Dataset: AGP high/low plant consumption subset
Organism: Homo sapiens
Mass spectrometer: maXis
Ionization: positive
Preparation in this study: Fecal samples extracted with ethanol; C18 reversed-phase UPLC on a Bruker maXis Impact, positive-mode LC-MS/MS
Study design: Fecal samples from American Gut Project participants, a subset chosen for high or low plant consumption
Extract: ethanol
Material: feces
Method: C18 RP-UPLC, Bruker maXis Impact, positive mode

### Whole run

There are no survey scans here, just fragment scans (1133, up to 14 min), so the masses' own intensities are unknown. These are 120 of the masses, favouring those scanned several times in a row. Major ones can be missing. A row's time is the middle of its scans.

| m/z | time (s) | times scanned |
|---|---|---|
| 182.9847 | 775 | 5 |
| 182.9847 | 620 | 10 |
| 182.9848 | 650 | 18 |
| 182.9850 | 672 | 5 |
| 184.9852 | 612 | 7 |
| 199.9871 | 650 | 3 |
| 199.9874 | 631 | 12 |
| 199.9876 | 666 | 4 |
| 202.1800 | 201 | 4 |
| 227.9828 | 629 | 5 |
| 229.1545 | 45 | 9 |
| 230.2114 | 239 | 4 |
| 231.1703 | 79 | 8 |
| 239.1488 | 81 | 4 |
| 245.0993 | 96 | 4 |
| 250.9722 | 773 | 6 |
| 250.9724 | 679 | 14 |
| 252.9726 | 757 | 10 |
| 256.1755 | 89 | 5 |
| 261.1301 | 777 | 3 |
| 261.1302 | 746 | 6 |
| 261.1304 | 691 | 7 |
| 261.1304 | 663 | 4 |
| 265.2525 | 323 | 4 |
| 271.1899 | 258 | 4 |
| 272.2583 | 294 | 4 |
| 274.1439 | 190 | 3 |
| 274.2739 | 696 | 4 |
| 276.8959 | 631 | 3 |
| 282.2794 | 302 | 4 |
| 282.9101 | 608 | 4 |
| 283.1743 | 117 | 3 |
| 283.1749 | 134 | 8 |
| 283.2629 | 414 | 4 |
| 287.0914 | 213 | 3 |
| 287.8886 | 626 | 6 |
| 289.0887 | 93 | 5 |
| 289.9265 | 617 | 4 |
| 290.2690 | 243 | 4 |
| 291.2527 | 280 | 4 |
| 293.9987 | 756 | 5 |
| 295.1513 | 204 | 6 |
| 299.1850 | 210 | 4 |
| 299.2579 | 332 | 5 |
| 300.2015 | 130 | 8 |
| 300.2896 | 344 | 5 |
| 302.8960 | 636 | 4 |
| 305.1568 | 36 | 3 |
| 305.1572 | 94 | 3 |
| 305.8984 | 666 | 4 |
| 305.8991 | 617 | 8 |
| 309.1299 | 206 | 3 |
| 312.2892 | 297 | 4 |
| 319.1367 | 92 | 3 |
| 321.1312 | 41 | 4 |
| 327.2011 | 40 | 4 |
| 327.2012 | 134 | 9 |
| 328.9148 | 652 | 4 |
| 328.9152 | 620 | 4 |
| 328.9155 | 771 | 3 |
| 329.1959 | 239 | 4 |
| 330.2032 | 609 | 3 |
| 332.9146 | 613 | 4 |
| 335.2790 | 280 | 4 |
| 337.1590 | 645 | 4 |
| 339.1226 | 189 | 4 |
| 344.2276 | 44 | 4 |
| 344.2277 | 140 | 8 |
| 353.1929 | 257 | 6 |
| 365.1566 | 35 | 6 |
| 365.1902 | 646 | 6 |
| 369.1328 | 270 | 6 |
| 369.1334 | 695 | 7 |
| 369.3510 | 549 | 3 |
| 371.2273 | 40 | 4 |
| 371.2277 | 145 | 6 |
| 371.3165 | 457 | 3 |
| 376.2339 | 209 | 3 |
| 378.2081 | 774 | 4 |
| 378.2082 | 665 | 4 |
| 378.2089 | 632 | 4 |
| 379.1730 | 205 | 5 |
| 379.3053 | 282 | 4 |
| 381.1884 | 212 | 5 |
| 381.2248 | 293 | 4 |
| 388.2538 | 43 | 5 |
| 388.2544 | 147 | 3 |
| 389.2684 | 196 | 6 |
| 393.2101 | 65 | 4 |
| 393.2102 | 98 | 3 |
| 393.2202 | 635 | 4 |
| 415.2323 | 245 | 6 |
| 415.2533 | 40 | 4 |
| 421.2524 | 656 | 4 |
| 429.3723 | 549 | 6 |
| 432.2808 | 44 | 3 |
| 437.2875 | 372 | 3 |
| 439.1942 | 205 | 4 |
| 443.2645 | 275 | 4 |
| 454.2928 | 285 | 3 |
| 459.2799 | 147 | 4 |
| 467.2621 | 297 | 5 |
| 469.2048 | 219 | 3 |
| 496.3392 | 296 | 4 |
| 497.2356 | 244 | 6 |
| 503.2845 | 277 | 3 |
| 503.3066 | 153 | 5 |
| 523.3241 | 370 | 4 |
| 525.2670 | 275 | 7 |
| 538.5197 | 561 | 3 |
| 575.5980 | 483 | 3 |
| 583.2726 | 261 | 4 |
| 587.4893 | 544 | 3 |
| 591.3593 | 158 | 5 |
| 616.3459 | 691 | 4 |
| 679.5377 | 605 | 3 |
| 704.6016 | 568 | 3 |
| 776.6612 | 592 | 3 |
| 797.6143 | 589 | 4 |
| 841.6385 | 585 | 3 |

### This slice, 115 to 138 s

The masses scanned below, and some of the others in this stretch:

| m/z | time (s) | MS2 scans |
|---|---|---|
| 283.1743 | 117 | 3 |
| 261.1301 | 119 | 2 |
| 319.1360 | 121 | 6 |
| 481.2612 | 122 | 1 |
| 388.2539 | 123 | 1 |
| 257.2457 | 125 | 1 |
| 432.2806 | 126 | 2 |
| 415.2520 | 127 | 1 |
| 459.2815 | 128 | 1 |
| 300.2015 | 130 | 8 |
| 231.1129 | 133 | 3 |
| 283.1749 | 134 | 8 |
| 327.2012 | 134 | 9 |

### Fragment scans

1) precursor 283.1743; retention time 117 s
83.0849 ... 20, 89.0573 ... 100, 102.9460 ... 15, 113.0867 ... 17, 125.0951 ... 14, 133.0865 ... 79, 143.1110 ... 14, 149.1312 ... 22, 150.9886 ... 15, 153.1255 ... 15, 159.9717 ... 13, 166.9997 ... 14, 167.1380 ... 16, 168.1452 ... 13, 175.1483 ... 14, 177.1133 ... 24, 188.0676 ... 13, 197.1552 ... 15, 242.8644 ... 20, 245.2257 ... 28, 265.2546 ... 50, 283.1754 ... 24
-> Ion formula probably C12H27O7+. Some main peaks are unassigned, so the spectrum may be mixed.

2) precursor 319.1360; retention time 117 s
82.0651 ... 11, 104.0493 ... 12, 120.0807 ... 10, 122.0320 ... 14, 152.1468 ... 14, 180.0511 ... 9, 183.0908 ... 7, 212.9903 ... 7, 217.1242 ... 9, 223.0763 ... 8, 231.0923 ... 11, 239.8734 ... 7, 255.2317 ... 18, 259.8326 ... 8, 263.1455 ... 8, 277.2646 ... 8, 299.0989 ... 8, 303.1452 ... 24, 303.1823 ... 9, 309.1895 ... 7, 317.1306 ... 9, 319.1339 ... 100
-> Low-mass fragments fit 120.0807 C8H10N+, 104.0493 C7H6N+, 82.0651 C5H8N+.

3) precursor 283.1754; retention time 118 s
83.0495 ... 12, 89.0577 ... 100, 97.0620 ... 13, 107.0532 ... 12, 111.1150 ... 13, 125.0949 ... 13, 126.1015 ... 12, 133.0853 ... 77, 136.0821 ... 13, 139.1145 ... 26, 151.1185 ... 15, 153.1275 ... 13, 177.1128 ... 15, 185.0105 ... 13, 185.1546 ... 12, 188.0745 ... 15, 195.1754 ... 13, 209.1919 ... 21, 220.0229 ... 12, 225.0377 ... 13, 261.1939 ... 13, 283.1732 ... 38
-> Ion formula probably C12H27O7+. Some main peaks are unassigned, so the spectrum may be mixed.

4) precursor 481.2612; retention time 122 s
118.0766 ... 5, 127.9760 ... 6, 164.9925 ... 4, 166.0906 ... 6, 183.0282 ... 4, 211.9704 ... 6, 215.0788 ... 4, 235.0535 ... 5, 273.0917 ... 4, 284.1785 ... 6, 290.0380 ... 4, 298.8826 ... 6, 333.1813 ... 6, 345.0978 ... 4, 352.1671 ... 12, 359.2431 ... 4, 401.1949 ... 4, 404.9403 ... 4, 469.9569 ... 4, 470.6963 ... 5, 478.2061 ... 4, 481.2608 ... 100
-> Ion formula probably C20H42NaO11+. This ion alone may not settle the call.

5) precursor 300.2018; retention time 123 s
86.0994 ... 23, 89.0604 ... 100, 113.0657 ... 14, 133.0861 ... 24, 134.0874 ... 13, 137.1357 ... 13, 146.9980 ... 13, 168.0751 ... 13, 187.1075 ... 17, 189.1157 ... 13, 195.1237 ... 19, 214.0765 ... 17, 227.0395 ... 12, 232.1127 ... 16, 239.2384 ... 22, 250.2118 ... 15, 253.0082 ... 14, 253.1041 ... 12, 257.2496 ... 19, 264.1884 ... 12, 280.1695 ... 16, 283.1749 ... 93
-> Ion formula probably C12H30NO7+. A better scan would help confirm this. Some main peaks are unassigned, so the spectrum may be mixed.

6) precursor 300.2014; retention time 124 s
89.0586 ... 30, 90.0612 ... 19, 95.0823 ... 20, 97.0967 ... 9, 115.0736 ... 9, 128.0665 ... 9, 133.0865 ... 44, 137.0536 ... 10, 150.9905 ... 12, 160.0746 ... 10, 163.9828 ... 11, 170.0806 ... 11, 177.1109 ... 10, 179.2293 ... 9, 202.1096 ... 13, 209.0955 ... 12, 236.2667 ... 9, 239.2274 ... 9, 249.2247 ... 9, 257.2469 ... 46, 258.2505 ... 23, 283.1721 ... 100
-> Ion formula probably C12H30NO7+. A better scan would help confirm this.

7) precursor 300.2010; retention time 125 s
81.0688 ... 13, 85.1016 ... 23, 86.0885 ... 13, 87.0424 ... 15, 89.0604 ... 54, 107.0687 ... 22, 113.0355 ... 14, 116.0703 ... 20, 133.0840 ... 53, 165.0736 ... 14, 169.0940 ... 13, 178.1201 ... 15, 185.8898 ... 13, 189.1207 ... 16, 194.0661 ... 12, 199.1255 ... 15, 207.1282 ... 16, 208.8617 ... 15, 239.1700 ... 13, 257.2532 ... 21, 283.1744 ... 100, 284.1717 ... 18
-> Ion formula probably C12H30NO7+. A better scan would help confirm this. Some main peaks are unassigned, so the spectrum may be mixed.

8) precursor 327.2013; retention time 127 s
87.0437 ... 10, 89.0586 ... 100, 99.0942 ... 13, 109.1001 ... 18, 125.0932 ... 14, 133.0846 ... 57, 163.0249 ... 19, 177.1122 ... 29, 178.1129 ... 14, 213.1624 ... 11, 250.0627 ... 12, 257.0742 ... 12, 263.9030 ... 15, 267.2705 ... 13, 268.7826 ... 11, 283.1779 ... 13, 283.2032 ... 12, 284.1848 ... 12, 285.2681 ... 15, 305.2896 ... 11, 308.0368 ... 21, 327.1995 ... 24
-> Likely heptaethylene glycol, OCCOCCOCCOCCOCCOCCOCCO (C14H30O8, [M+H]+).

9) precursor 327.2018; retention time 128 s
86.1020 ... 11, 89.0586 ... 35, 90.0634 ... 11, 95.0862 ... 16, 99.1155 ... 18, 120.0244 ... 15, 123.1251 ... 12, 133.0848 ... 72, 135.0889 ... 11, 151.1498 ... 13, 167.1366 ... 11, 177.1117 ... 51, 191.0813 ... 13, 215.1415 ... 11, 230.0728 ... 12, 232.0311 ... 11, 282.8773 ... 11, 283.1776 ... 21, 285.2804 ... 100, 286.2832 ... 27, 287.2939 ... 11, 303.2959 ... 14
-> Ion formula probably C14H31O8+. Some main peaks are unassigned, so the spectrum may be mixed.

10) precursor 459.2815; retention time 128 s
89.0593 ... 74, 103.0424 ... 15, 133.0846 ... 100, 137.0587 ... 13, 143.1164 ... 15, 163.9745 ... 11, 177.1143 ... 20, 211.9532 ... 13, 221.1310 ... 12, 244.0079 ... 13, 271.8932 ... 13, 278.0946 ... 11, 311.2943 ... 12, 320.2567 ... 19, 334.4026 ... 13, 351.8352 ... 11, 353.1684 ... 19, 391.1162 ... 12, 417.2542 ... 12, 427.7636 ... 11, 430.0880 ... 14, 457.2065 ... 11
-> Ion formula probably C20H43O11+. A better scan would help confirm this. Some main peaks are unassigned, so the spectrum may be mixed.

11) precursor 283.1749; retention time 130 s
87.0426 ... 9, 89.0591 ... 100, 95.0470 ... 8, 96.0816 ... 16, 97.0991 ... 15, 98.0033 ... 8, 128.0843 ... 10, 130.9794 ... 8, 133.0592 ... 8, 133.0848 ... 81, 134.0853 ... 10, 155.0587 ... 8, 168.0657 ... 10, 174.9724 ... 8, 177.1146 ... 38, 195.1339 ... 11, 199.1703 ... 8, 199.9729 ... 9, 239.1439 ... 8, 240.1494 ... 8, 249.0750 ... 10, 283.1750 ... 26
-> Tentatively Hexaethylene glycol, OCCOCCOCCOCCOCCOCCO (C12H26O7, [M+H]+). Estimated probability 0.56. Likely class: Organooxygen compounds.
Structure candidates for C12H26O7 [M+H]+, most likely first:
  Hexaethylene glycol, OCCOCCOCCOCCOCCOCCO (56%)
  other (44%)
Peak assignments:
  m/z 89.0591 C4H9O2+ (loss of C8H18O5)
  m/z 133.0848 C6H13O3+ (loss of C6H14O4)
  m/z 283.1750 precursor

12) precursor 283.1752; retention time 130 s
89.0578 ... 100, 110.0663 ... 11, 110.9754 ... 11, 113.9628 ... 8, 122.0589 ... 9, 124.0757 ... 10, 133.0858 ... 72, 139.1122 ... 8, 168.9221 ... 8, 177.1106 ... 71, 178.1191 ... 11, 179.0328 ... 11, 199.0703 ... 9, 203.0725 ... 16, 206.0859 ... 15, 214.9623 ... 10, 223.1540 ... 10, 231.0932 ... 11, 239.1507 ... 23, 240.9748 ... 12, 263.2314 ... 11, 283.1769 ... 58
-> Neutral losses: C2H4O2 to 223.1540. Low-mass fragments fit 133.0858 C6H13O3+, 124.0757 C7H10NO+.

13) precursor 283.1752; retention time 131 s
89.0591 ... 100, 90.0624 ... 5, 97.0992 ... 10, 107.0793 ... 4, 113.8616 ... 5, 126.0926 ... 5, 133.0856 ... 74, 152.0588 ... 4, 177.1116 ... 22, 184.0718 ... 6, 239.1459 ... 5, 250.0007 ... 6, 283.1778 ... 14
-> Tentatively Hexaethylene glycol, OCCOCCOCCOCCOCCOCCO (C12H26O7, [M+H]+). A better scan would help confirm this. Estimated probability 0.52.
Structure candidates for C12H26O7 [M+H]+, most likely first:
  Hexaethylene glycol, OCCOCCOCCOCCOCCOCCO (52%)
  other (48%)
Peak assignments:
  m/z 89.0591 C4H9O2+ (loss of C8H18O5)
  m/z 133.0856 C6H13O3+ (loss of C6H14O4)
  m/z 177.1116 C8H17O4+ (loss of C4H10O3)

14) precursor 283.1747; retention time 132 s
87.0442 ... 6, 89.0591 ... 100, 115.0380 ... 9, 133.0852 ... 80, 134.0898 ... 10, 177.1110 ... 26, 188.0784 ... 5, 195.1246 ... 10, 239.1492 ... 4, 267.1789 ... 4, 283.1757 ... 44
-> Best structure, with high confidence: Hexaethylene glycol, OCCOCCOCCOCCOCCOCCO (C12H26O7, [M+H]+). Estimated probability 0.91. Likely class: Organooxygen compounds.
Structure candidates for C12H26O7 [M+H]+, most likely first:
  Hexaethylene glycol, OCCOCCOCCOCCOCCOCCO (91%)
  other (9%)
Peak assignments:
  m/z 87.0442 C4H7O2+
  m/z 89.0591 C4H9O2+ from *CCOCCO
  m/z 115.0380 C5H7O3+
  m/z 133.0852 C6H13O3+ from *CCOCCOCCO
  m/z 177.1110 C8H17O4+ from *CCOCCOCCOCCO
  m/z 283.1757 precursor

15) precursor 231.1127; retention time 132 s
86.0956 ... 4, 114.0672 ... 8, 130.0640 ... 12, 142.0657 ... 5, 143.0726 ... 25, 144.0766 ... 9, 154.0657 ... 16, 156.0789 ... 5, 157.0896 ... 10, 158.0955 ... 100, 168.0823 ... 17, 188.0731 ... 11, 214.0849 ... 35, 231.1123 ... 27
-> Tentatively Tetrahydroharman-3-carboxylic acid, CC1NC(C(=O)O)Cc2c1[nH]c1ccccc21 (C13H14N2O2, [M+H]+). Estimated probability 0.70. Likely class: Harmala alkaloids. A better scan would help confirm this.
Structure candidates for C13H14N2O2 [M+H]+, most likely first:
  Tetrahydroharman-3-carboxylic acid, CC1NC(C(=O)O)Cc2c1[nH]c1ccccc21 (70%)
  other (30%)
Peak assignments:
  m/z 130.0640 C9H8N+ (loss of C4H7NO2)
  m/z 143.0726 C10H9N+•
  m/z 158.0955 C11H12N+ (loss of C2H3NO2)
  m/z 214.0849 C13H12NO2+ (loss of NH3)
  m/z 231.1123 precursor

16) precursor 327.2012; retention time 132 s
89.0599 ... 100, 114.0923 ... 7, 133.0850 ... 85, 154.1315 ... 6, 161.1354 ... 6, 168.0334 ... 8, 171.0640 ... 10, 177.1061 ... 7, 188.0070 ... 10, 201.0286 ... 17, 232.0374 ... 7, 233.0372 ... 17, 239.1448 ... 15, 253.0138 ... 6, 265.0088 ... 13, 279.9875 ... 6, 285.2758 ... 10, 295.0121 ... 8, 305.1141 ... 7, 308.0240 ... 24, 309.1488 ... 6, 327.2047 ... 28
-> Tentatively heptaethylene glycol, OCCOCCOCCOCCOCCOCCOCCO (C14H30O8, [M+H]+). Estimated probability 0.56. Likely class: Organooxygen compounds.
Structure candidates for C14H30O8 [M+H]+, most likely first:
  heptaethylene glycol, OCCOCCOCCOCCOCCOCCOCCO (56%)
  other (44%)
Peak assignments:
  m/z 89.0599 C4H9O2+
  m/z 133.0850 C6H13O3+ (loss of C8H18O5)
  m/z 171.0640 C8H11O4+

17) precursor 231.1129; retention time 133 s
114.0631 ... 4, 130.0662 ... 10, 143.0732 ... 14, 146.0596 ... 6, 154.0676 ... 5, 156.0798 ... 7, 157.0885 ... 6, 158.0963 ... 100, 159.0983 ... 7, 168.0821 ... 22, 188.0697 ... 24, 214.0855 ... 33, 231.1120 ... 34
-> Neutral formula C13H14N2O2 ([M+H]+); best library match Tetrahydroharman-3-carboxylic acid, SMILES CC1NC(C(=O)O)Cc2c1[nH]c1ccccc21. (Alkaloids and derivatives / Harmala alkaloids).
Peak assignments:
  m/z 143.0732 C10H9N+•
  m/z 146.0596 C9H8NO+ (loss of C4H7NO)
  m/z 158.0963 C11H12N+ (loss of C2H3NO2)
  m/z 188.0697 C11H10NO2+ (loss of C2H5N)
  m/z 214.0855 C13H12NO2+ (loss of NH3)
  m/z 231.1120 precursor

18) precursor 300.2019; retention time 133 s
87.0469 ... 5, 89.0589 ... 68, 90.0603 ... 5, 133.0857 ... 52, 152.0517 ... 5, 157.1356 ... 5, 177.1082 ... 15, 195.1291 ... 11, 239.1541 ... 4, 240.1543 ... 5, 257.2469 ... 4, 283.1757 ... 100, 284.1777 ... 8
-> Appears at about the same time as scan 14, and the two masses fit one molecule, C12H26O7, as [M+H]+ there and [M+NH4]+ here. The ion is then C12H30NO7+.

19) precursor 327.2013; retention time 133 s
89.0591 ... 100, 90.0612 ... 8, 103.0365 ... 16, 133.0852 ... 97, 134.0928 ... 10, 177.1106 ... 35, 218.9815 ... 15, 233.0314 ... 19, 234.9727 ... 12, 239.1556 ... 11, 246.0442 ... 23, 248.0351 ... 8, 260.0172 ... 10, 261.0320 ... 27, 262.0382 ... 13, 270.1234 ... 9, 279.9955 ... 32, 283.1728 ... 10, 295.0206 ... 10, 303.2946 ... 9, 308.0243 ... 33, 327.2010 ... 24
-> Tentatively heptaethylene glycol, OCCOCCOCCOCCOCCOCCOCCO (C14H30O8, [M+H]+). Estimated probability 0.67. Likely class: Organooxygen compounds.
Structure candidates for C14H30O8 [M+H]+, most likely first:
  heptaethylene glycol, OCCOCCOCCOCCOCCOCCOCCO (67%)
  other (33%)
Peak assignments:
  m/z 89.0591 C4H9O2+
  m/z 133.0852 C6H13O3+ (loss of C8H18O5)
  m/z 177.1106 C8H17O4+ (loss of C6H14O4)
  m/z 327.2010 precursor

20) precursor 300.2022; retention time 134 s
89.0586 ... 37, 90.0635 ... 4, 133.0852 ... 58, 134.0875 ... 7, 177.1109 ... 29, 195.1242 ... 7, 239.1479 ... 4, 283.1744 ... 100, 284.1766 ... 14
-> Appears at about the same time as scan 14, and together they fit one molecule, C12H26O7, as [M+H]+ there and [M+NH4]+ here. Best structure, with high confidence: Hexaethylene glycol, OCCOCCOCCOCCOCCOCCO (C12H26O7, [M+NH4]+). Estimated probability 0.91. Likely class: Organooxygen compounds.
Structure candidates for C12H26O7 [M+NH4]+, most likely first:
  Hexaethylene glycol, OCCOCCOCCOCCOCCOCCO (91%)
  other (9%)
Peak assignments:
  m/z 89.0586 C4H9O2+ from *CCOCCO
  m/z 133.0852 C6H13O3+ from *CCOCCOCCO
  m/z 239.1479 C10H23O6+ from *OCCOCCOCCOCCOCCO
  m/z 283.1744 C12H27O7+ (loss of NH3)

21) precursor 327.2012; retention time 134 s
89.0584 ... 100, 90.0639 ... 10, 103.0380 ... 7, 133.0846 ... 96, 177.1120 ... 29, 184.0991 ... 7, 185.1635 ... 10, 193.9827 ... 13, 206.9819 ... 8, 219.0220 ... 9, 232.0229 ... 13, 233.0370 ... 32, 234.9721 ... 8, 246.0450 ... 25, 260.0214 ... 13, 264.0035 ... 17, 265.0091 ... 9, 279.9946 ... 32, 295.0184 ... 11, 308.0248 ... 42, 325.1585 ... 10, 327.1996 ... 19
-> Tentatively heptaethylene glycol, OCCOCCOCCOCCOCCOCCOCCO (C14H30O8, [M+H]+). Estimated probability 0.56. Likely class: Organooxygen compounds.
Structure candidates for C14H30O8 [M+H]+, most likely first:
  heptaethylene glycol, OCCOCCOCCOCCOCCOCCOCCO (56%)
  other (44%)
Peak assignments:
  m/z 89.0584 C4H9O2+
  m/z 103.0380 C4H7O3+
  m/z 133.0846 C6H13O3+ (loss of C8H18O5)
  m/z 177.1120 C8H17O4+ (loss of C6H14O4)
  m/z 327.1996 precursor

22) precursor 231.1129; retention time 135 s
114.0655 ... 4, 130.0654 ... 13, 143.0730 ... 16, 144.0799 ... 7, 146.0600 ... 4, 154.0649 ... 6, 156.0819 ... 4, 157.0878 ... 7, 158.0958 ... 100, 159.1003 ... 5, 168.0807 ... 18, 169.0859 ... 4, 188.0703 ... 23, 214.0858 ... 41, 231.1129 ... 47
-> Neutral formula C13H14N2O2 ([M+H]+); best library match Tetrahydroharman-3-carboxylic acid, SMILES CC1NC(C(=O)O)Cc2c1[nH]c1ccccc21. Class: Harmala alkaloids.
Peak assignments:
  m/z 130.0654 C9H8N+ indolylmethyl (quinolinium)
  m/z 143.0730 C10H9N+•
  m/z 144.0799 C10H10N+ (loss of C3H5NO2)
  m/z 146.0600 C9H8NO+ (loss of C4H7NO)
  m/z 154.0649 C11H8N+ (loss of C2H7NO2)
  m/z 158.0958 C11H12N+ (loss of C2H3NO2)
  m/z 168.0807 C12H10N+ (loss of CH5NO2)
  m/z 188.0703 C11H10NO2+ (loss of C2H5N)
  m/z 214.0858 C13H12NO2+ (loss of NH3)
  m/z 231.1129 precursor

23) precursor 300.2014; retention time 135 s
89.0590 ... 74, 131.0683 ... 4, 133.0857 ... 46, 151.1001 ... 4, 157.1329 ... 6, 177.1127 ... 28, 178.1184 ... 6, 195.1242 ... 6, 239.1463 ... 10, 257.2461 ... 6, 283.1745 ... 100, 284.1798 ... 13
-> Elutes with scan 14, and the two masses fit one molecule, C12H26O7, as [M+H]+ there and [M+NH4]+ here. Best structure, with high confidence: Hexaethylene glycol, OCCOCCOCCOCCOCCOCCO (C12H26O7, [M+NH4]+). Estimated probability 0.90. Likely class: Organooxygen compounds.
Structure candidates for C12H26O7 [M+NH4]+, most likely first:
  Hexaethylene glycol, OCCOCCOCCOCCOCCOCCO (90%)
  other (10%)
Peak assignments:
  m/z 89.0590 C4H9O2+ from *CCOCCO
  m/z 133.0857 C6H13O3+ from *CCOCCOCCO
  m/z 283.1745 C12H27O7+ (loss of NH3)

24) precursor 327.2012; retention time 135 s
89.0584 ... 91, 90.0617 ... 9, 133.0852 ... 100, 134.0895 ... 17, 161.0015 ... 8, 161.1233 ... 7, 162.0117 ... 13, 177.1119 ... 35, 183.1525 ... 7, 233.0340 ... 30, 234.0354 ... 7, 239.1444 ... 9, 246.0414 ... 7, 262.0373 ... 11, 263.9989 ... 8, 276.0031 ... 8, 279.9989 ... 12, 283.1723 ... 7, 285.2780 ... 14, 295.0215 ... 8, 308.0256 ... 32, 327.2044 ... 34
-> Best structure, with high confidence: heptaethylene glycol, OCCOCCOCCOCCOCCOCCOCCO (C14H30O8, [M+H]+). Estimated probability 1.00. Likely class: Organooxygen compounds.
Structure candidates for C14H30O8 [M+H]+, most likely first:
  heptaethylene glycol, OCCOCCOCCOCCOCCOCCOCCO (100%)
  other (0%)
Peak assignments:
  m/z 89.0584 C4H9O2+ from *CCOCCO
  m/z 133.0852 C6H13O3+ from *CCOCCOCCO
  m/z 177.1119 C8H17O4+ from *CCOCCOCCOCCO

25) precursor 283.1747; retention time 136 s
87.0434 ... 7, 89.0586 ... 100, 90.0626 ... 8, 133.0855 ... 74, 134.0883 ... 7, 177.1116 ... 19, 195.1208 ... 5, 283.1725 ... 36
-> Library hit: Hexaethylene glycol; C12H26O7; [M+H]+; OCCOCCOCCOCCOCCOCCO. Compound class: Organooxygen compounds.
Peak assignments:
  m/z 87.0434 C4H7O2+
  m/z 89.0586 C4H9O2+ from *CCOCCO
  m/z 133.0855 C6H13O3+ from *CCOCCOCCO
  m/z 177.1116 C8H17O4+ from *CCOCCOCCOCCO
  m/z 283.1725 precursor

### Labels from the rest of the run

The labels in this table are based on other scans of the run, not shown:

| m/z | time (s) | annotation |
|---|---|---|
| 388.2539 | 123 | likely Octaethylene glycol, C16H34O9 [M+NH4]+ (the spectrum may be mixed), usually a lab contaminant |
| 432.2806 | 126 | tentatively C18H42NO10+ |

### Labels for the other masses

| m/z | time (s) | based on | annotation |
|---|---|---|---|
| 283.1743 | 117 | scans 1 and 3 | tentatively C12H27O7+ (the spectrum may be mixed), in a PEG-type series, so probably a contaminant |
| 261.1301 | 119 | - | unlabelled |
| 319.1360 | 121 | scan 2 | unlabelled |
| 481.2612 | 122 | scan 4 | tentatively C20H42NaO11+ |
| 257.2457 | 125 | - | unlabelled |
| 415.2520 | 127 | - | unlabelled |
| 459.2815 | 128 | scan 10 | tentatively C20H43O11+ (the spectrum may be mixed), in a PEG-type series, so probably a contaminant |
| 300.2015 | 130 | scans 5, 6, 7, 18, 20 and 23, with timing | probably [M+NH4]+ of the molecule that gives 283.1749 (Hexaethylene glycol), usually a lab contaminant |
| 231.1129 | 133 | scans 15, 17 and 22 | putatively Tetrahydroharman-3-carboxylic acid, C13H14N2O2 [M+H]+ |
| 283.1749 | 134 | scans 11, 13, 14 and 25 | Hexaethylene glycol, C12H26O7 [M+H]+, usually a lab contaminant |
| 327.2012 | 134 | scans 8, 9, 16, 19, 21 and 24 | likely heptaethylene glycol, C14H30O8 [M+H]+, usually a lab contaminant |

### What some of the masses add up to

- At 134 s, 2 masses probably come from one molecule, Hexaethylene glycol (C12H26O7), usually a lab contaminant: 283.1749 [M+H]+ and 300.2015 [M+NH4]+.